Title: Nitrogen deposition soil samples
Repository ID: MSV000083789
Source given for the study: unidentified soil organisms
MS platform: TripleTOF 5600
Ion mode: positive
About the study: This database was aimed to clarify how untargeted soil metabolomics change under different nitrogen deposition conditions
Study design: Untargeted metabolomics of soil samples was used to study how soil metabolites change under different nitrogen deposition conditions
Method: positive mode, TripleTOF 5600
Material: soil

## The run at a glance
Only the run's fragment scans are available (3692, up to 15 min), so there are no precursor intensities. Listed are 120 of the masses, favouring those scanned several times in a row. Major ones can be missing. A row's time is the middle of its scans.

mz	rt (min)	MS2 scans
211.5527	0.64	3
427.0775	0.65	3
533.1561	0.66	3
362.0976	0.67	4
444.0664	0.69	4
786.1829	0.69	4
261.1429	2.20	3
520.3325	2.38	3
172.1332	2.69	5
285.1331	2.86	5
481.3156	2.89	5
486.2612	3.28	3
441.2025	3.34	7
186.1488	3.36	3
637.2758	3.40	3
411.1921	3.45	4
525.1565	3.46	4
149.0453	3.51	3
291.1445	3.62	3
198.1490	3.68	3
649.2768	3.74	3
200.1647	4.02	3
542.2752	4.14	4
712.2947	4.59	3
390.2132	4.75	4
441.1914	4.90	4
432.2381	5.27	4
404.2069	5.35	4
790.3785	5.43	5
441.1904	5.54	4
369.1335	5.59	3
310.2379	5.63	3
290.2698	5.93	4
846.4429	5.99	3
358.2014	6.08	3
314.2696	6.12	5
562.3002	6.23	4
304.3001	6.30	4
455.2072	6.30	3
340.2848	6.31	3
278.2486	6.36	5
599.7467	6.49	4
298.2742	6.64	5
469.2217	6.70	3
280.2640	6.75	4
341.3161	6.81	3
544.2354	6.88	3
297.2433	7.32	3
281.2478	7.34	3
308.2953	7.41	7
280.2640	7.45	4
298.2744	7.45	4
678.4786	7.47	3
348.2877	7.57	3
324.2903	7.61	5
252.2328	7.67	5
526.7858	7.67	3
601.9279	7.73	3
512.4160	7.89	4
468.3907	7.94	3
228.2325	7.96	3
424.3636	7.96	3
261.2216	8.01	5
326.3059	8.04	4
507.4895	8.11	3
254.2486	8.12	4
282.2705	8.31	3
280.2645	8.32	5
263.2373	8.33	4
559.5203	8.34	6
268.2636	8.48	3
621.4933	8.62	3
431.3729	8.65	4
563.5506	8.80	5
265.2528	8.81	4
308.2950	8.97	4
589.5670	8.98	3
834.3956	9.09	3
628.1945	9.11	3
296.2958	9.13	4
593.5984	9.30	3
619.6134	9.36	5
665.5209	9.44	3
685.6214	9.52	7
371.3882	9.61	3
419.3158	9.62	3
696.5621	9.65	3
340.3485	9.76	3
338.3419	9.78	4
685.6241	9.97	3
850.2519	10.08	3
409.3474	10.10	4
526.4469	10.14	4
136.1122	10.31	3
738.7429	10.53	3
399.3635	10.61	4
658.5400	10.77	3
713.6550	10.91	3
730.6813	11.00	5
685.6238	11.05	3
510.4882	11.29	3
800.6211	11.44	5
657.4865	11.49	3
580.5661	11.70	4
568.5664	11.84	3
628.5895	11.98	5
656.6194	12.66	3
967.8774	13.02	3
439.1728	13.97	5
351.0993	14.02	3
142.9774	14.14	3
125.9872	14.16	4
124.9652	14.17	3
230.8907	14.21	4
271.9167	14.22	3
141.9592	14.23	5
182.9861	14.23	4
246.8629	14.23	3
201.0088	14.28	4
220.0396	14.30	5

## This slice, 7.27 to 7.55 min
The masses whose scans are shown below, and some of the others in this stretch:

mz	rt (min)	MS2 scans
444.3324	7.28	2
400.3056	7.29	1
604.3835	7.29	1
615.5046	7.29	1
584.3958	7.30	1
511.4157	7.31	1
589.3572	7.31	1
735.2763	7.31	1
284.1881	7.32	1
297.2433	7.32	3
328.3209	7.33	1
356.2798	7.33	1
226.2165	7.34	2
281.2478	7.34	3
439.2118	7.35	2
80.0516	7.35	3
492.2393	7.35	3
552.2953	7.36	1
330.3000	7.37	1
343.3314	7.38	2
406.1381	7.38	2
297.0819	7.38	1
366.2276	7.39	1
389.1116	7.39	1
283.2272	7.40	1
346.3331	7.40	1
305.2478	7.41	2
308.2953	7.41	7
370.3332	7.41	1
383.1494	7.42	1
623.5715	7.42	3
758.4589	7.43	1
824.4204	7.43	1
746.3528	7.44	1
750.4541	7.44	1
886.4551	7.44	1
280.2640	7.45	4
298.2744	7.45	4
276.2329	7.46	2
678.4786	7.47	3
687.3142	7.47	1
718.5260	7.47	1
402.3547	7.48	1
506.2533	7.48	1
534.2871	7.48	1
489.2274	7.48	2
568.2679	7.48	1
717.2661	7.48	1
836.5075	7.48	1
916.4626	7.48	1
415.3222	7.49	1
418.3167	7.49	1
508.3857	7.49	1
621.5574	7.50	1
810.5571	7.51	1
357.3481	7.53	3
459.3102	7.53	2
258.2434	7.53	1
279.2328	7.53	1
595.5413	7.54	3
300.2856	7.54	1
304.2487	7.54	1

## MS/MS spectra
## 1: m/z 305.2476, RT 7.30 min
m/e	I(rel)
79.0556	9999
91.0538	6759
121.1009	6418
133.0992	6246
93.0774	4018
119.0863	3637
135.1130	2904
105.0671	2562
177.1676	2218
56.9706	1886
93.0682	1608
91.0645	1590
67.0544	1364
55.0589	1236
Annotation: Fragments with one fitting formula: 119.0863 C9H11+, 79.0556 C6H7+. Tentative formulas, best first: C20H33O2+ 0.44.

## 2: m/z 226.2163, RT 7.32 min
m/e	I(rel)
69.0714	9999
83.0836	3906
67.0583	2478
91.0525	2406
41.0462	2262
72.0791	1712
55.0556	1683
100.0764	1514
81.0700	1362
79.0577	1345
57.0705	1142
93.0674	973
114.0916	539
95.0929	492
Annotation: Likely formula C14H27NO ([M+H]+, ion C14H28NO+). This scan alone may not settle the call.
Fragment ions:
- 114.0916: C6H12NO+
- 100.0764: C5H10NO+
- 81.0700: C6H9+
- 69.0714: C5H9+
- 57.0705: C4H9+
- 55.0556: C4H7+

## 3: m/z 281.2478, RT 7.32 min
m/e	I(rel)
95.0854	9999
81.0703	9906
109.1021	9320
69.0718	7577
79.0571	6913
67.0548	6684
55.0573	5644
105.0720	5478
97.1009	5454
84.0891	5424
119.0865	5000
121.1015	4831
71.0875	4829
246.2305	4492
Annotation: Ion formula C18H33O2+; adduct and structure open. This scan alone may not settle the call. Much of the strong signal is not assigned to this ion.

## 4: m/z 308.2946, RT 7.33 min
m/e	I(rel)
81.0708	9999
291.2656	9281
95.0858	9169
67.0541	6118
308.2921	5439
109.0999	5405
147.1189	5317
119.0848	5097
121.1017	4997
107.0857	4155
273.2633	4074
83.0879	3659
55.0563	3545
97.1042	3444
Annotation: Fragments with one fitting formula: 121.1017 C9H13+, 95.0858 C7H11+, 81.0708 C6H9+.

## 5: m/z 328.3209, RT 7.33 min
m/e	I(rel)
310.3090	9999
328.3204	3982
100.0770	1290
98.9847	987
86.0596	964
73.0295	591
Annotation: Likely formula C20H41NO2 ([M+H]+, ion C20H42NO2+).
Fragment ions:
- 328.3204: precursor
- 310.3090: C20H40NO+
- 100.0770: C5H10NO+
- 86.0596: C4H8NO+
- 73.0295: C3H5O2+

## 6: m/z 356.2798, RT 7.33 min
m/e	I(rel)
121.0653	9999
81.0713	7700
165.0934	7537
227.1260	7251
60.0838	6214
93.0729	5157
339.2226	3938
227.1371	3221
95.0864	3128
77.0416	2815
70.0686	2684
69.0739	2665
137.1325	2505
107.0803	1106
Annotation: Tentative composition C20H38NO4+.

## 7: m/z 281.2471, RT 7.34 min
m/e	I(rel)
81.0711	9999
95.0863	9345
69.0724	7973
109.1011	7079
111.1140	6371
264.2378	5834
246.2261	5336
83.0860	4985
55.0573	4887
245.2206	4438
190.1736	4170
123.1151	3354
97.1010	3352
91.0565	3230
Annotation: Ion formula C18H33O2+; adduct and structure open. This scan alone may not settle the call. Much of the strong signal is not assigned to this ion.

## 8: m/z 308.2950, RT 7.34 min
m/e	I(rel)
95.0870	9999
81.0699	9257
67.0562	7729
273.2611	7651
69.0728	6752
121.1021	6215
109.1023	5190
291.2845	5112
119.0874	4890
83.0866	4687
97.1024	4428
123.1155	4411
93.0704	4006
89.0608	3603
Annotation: Likely formula C20H37NO ([M+H]+, ion C20H38NO+).
Fragment ions:
- 273.2611: C20H33+
- 121.1021: C9H13+
- 119.0874: C9H11+
- 109.1023: C8H13+
- 97.1024: C7H13+
- 95.0870: C7H11+
- 93.0704: C7H9+
- 83.0866: C6H11+
- 81.0699: C6H9+

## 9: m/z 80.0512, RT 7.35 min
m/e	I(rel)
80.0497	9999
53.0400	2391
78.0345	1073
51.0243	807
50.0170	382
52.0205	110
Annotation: Ion formula C5H6N+; adduct and structure open. Class: Pyridines and derivatives.
Fragment ions:
- 80.0497: precursor
- 53.0400: C4H5+
- 51.0243: C4H3+

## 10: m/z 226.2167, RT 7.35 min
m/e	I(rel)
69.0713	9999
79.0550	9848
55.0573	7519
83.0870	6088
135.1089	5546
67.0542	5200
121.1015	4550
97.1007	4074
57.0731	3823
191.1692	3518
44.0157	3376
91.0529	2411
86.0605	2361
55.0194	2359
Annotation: Likely formula C14H27NO ([M+H]+, ion C14H28NO+).
Fragment ions:
- 121.1015: C9H13+
- 97.1007: C7H13+
- 86.0605: C4H8NO+
- 83.0870: C6H11+
- 79.0550: C6H7+
- 69.0713: C5H9+
- 67.0542: C5H7+
- 55.0194: C3H3O+

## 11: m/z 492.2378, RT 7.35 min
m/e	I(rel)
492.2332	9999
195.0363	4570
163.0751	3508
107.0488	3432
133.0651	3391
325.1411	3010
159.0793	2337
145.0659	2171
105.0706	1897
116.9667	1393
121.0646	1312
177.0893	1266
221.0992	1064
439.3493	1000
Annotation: Fragments with one fitting formula: 105.0706 C8H9+. Tentative formulas, best first: C21H38N3O8S+ 0.34.

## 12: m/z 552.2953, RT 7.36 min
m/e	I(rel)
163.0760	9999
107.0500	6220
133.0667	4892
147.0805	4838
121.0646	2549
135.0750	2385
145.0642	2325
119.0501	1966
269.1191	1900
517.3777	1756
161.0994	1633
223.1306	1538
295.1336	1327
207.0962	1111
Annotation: Tentative composition C32H42NO7+. This scan alone may not settle the call.
Fragment ions:
- 295.1336: C19H19O3+
- 269.1191: C17H17O3+
- 163.0760: C10H11O2+
- 147.0805: C10H11O+
- 145.0642: C10H9O+
- 133.0667: C9H9O+
- 121.0646: C8H9O+
- 119.0501: C8H7O+
- 107.0500: C7H7O+

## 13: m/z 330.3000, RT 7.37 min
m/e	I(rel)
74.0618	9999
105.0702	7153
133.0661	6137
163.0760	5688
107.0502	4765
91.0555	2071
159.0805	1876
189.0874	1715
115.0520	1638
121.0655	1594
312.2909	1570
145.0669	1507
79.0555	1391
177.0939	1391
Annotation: Tentative composition C19H40NO3+.
Fragment ions:
- 312.2909: C19H38NO2+
- 121.0655: C8H9O+
- 107.0502: C7H7O+
- 105.0702: C8H9+
- 91.0555: C7H7+
- 79.0555: C6H7+
- 74.0618: C3H8NO+

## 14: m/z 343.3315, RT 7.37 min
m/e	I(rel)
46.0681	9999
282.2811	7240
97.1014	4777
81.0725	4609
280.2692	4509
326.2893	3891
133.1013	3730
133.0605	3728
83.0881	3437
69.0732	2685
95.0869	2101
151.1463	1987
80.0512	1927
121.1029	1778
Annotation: Tentative composition C20H43N2O2+. This ion alone may not settle the call. Much of the strong signal is not assigned to this ion.

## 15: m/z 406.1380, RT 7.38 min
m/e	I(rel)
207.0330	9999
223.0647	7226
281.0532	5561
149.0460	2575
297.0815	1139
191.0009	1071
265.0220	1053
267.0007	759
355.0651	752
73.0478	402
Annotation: Reads as siloxane background ion.

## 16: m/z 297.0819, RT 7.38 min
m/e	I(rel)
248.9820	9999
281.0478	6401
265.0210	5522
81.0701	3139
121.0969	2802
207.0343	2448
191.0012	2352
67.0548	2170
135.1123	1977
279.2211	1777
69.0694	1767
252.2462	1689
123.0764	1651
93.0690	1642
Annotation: Fragments with one fitting formula: 135.1123 C5H15N2O2+, 69.0694 C5H9+, 67.0548 C5H7+.

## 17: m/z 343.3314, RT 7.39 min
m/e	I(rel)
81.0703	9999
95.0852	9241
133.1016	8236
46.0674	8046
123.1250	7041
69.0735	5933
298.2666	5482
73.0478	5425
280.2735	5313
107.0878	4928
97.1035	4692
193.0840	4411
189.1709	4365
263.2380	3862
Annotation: Fragments with one fitting formula: 81.0703 C6H9+.

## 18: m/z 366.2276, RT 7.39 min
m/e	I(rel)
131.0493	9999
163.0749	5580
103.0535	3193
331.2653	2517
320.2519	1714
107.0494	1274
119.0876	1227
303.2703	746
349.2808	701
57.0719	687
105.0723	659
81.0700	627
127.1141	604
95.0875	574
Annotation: Likely formula C20H28O5 ([M+NH4]+, ion C20H32NO5+).
Candidates for C20H28O5 [M+NH4]+, with the chance of each:
- COc1cc(C=CCOC(=O)CC(C)C)ccc1OC(=O)CC(C)C, p=13%
- CCC(C)C(=O)OCC=Cc1ccc(OC(=O)C(C)CC)c(OC)c1, p=8%
- none of these, p=79%
Fragment ions:
- 163.0749: C10H11O2+
- 131.0493: C9H7O+
- 107.0494: C7H7O+
- 103.0535: C8H7+
- 81.0700: C6H9+

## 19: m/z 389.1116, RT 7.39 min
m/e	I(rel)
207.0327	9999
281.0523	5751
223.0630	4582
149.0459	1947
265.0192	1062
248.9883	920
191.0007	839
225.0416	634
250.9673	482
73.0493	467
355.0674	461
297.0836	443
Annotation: Reads as siloxane background ion.

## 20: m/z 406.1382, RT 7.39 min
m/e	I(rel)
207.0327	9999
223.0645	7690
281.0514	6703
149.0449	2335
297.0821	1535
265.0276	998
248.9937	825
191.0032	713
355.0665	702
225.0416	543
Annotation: Reads as siloxane background ion.

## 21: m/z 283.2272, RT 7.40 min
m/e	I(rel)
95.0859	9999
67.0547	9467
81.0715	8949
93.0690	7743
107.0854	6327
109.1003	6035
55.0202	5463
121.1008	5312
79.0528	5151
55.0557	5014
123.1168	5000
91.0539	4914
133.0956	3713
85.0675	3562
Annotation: Ion formula C17H31O3+; adduct and structure open.
Fragment ions:
- 123.1168: C9H15+
- 121.1008: C9H13+
- 109.1003: C8H13+
- 107.0854: C8H11+
- 95.0859: C7H11+
- 93.0690: C7H9+
- 91.0539: C7H7+
- 81.0715: C6H9+
- 67.0547: C5H7+
- 55.0557: C4H7+

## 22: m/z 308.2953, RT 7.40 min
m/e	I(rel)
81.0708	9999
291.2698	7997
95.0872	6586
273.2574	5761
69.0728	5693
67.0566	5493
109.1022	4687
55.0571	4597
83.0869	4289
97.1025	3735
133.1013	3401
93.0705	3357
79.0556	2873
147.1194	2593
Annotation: Ion formula C20H38NO+; adduct and structure open.
Fragment ions:
- 291.2698: C20H35O+
- 273.2574: C20H33+
- 133.1013: C10H13+
- 109.1022: C8H13+
- 97.1025: C7H13+
- 95.0872: C7H11+
- 93.0705: C7H9+
- 83.0869: C6H11+
- 81.0708: C6H9+
- 79.0556: C6H7+

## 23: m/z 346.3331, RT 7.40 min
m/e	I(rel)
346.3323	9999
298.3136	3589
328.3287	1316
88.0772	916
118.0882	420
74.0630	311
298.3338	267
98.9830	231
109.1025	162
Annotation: [M+H]+ of C20H43NO3; a weak lead is N,N-bis(2-hydroxyethyl)hexadecan-1-amine oxide, CCCCCCCCCCCCCCCC[N+]([O-])(CCO)CCO or something close to it. This scan alone may not settle the call.
Fragment ions:
- 346.3323: precursor
- 298.3136: C19H40NO+
- 109.1025: C8H13+
- 88.0772: C4H10NO+

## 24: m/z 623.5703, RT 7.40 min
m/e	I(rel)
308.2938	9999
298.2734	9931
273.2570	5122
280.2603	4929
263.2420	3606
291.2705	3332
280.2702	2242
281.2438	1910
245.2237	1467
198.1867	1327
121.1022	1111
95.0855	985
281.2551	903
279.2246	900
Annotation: Fragments with one fitting formula: 121.1022 C9H13+.

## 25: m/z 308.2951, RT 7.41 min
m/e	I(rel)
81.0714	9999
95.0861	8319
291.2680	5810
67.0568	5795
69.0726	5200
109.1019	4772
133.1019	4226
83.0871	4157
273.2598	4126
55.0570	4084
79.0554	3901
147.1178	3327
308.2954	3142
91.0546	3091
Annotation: Likely formula C20H37NO ([M+H]+, ion C20H38NO+).
Fragment ions:
- 308.2954: precursor
- 291.2680: C20H35O+
- 273.2598: C20H33+
- 147.1178: C11H15+
- 133.1019: C10H13+
- 109.1019: C8H13+
- 95.0861: C7H11+
- 91.0546: C7H7+
- 83.0871: C6H11+
- 81.0714: C6H9+
- 79.0554: C6H7+

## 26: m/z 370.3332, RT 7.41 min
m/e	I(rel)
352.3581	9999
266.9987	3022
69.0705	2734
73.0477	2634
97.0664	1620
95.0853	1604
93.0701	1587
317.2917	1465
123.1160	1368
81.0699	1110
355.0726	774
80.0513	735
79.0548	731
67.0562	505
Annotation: Fragments with one fitting formula: 97.0664 C6H9O+, 79.0548 C6H7+, 69.0705 C5H9+.

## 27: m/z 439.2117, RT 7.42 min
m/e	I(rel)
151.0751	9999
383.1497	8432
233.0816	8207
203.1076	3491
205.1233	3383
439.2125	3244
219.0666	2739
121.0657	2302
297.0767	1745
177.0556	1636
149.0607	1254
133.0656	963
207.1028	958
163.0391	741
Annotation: Likely formula C26H30O6 ([M+H]+, ion C26H31O6+).
Fragment ions:
- 439.2125: precursor
- 383.1497: C22H23O6+
- 297.0767: C17H13O5+
- 233.0816: C13H13O4+
- 219.0666: C12H11O4+
- 207.1028: C12H15O3+
- 205.1233: C13H17O2+
- 203.1076: C13H15O2+
- 177.0556: C10H9O3+
- 163.0391: C9H7O3+
- 151.0751: C9H11O2+
- 149.0607: C9H9O2+
- 133.0656: C9H9O+
- 121.0657: C8H9O+

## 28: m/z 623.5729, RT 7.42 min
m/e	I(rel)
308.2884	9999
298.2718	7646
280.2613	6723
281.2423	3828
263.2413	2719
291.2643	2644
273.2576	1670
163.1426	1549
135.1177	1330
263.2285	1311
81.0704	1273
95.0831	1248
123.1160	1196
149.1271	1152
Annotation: Fragments with one fitting formula: 135.1177 C10H15+, 81.0704 C6H9+.

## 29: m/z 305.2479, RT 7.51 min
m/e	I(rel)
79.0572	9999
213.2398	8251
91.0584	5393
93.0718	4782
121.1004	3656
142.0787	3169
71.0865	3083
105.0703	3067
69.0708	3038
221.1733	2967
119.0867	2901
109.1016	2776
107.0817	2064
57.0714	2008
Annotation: Tentative composition C20H33O2+.

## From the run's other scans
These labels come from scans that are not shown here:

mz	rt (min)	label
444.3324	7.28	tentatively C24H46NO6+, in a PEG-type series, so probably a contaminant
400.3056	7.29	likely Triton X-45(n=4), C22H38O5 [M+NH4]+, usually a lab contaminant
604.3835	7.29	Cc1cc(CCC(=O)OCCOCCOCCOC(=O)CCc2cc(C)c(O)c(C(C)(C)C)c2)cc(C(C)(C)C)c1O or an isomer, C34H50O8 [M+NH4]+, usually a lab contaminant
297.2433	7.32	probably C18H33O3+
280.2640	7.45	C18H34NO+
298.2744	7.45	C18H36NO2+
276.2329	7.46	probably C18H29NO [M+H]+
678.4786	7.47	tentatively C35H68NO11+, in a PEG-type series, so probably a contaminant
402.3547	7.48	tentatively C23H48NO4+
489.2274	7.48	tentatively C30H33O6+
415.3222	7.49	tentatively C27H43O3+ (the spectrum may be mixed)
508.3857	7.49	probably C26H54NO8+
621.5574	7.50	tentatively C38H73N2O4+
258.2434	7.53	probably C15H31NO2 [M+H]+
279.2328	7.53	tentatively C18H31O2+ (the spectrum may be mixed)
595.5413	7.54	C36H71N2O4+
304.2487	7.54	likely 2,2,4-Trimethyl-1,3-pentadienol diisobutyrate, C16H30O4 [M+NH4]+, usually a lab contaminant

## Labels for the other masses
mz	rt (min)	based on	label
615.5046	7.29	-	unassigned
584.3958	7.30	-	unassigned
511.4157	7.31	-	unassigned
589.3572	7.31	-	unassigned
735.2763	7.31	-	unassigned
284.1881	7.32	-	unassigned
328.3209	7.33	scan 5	probably C20H41NO2 [M+H]+
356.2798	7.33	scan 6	tentatively C20H38NO4+, in a PEG-type series, so probably a contaminant
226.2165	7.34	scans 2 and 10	probably C14H27NO [M+H]+
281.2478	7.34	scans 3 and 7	probably C18H33O2+ (the spectrum may be mixed)
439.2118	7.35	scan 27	probably C26H30O6 [M+H]+
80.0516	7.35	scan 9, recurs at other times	C5H6N+ (perhaps background, or a peak's tail)
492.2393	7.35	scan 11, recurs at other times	unassigned (perhaps background, or a peak's tail)
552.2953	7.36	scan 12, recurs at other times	tentatively C32H42NO7+ (perhaps background, or a peak's tail)
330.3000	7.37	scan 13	tentatively C19H40NO3+
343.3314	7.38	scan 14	tentatively C20H43N2O2+ (the spectrum may be mixed)
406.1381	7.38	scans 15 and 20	probably a siloxane background ion
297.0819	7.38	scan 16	unassigned
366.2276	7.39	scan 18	probably C20H28O5 [M+NH4]+
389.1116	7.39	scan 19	probably a siloxane background ion
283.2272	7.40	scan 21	C17H31O3+
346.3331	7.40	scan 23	tentatively N,N-bis(2-hydroxyethyl)hexadecan-1-amine oxide or an isomer, C20H43NO3 [M+H]+, usually a lab contaminant
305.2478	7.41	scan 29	tentatively C20H33O2+
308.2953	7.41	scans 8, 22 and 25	probably C20H37NO [M+H]+
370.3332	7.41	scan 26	unassigned
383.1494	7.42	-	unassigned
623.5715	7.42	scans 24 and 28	unassigned
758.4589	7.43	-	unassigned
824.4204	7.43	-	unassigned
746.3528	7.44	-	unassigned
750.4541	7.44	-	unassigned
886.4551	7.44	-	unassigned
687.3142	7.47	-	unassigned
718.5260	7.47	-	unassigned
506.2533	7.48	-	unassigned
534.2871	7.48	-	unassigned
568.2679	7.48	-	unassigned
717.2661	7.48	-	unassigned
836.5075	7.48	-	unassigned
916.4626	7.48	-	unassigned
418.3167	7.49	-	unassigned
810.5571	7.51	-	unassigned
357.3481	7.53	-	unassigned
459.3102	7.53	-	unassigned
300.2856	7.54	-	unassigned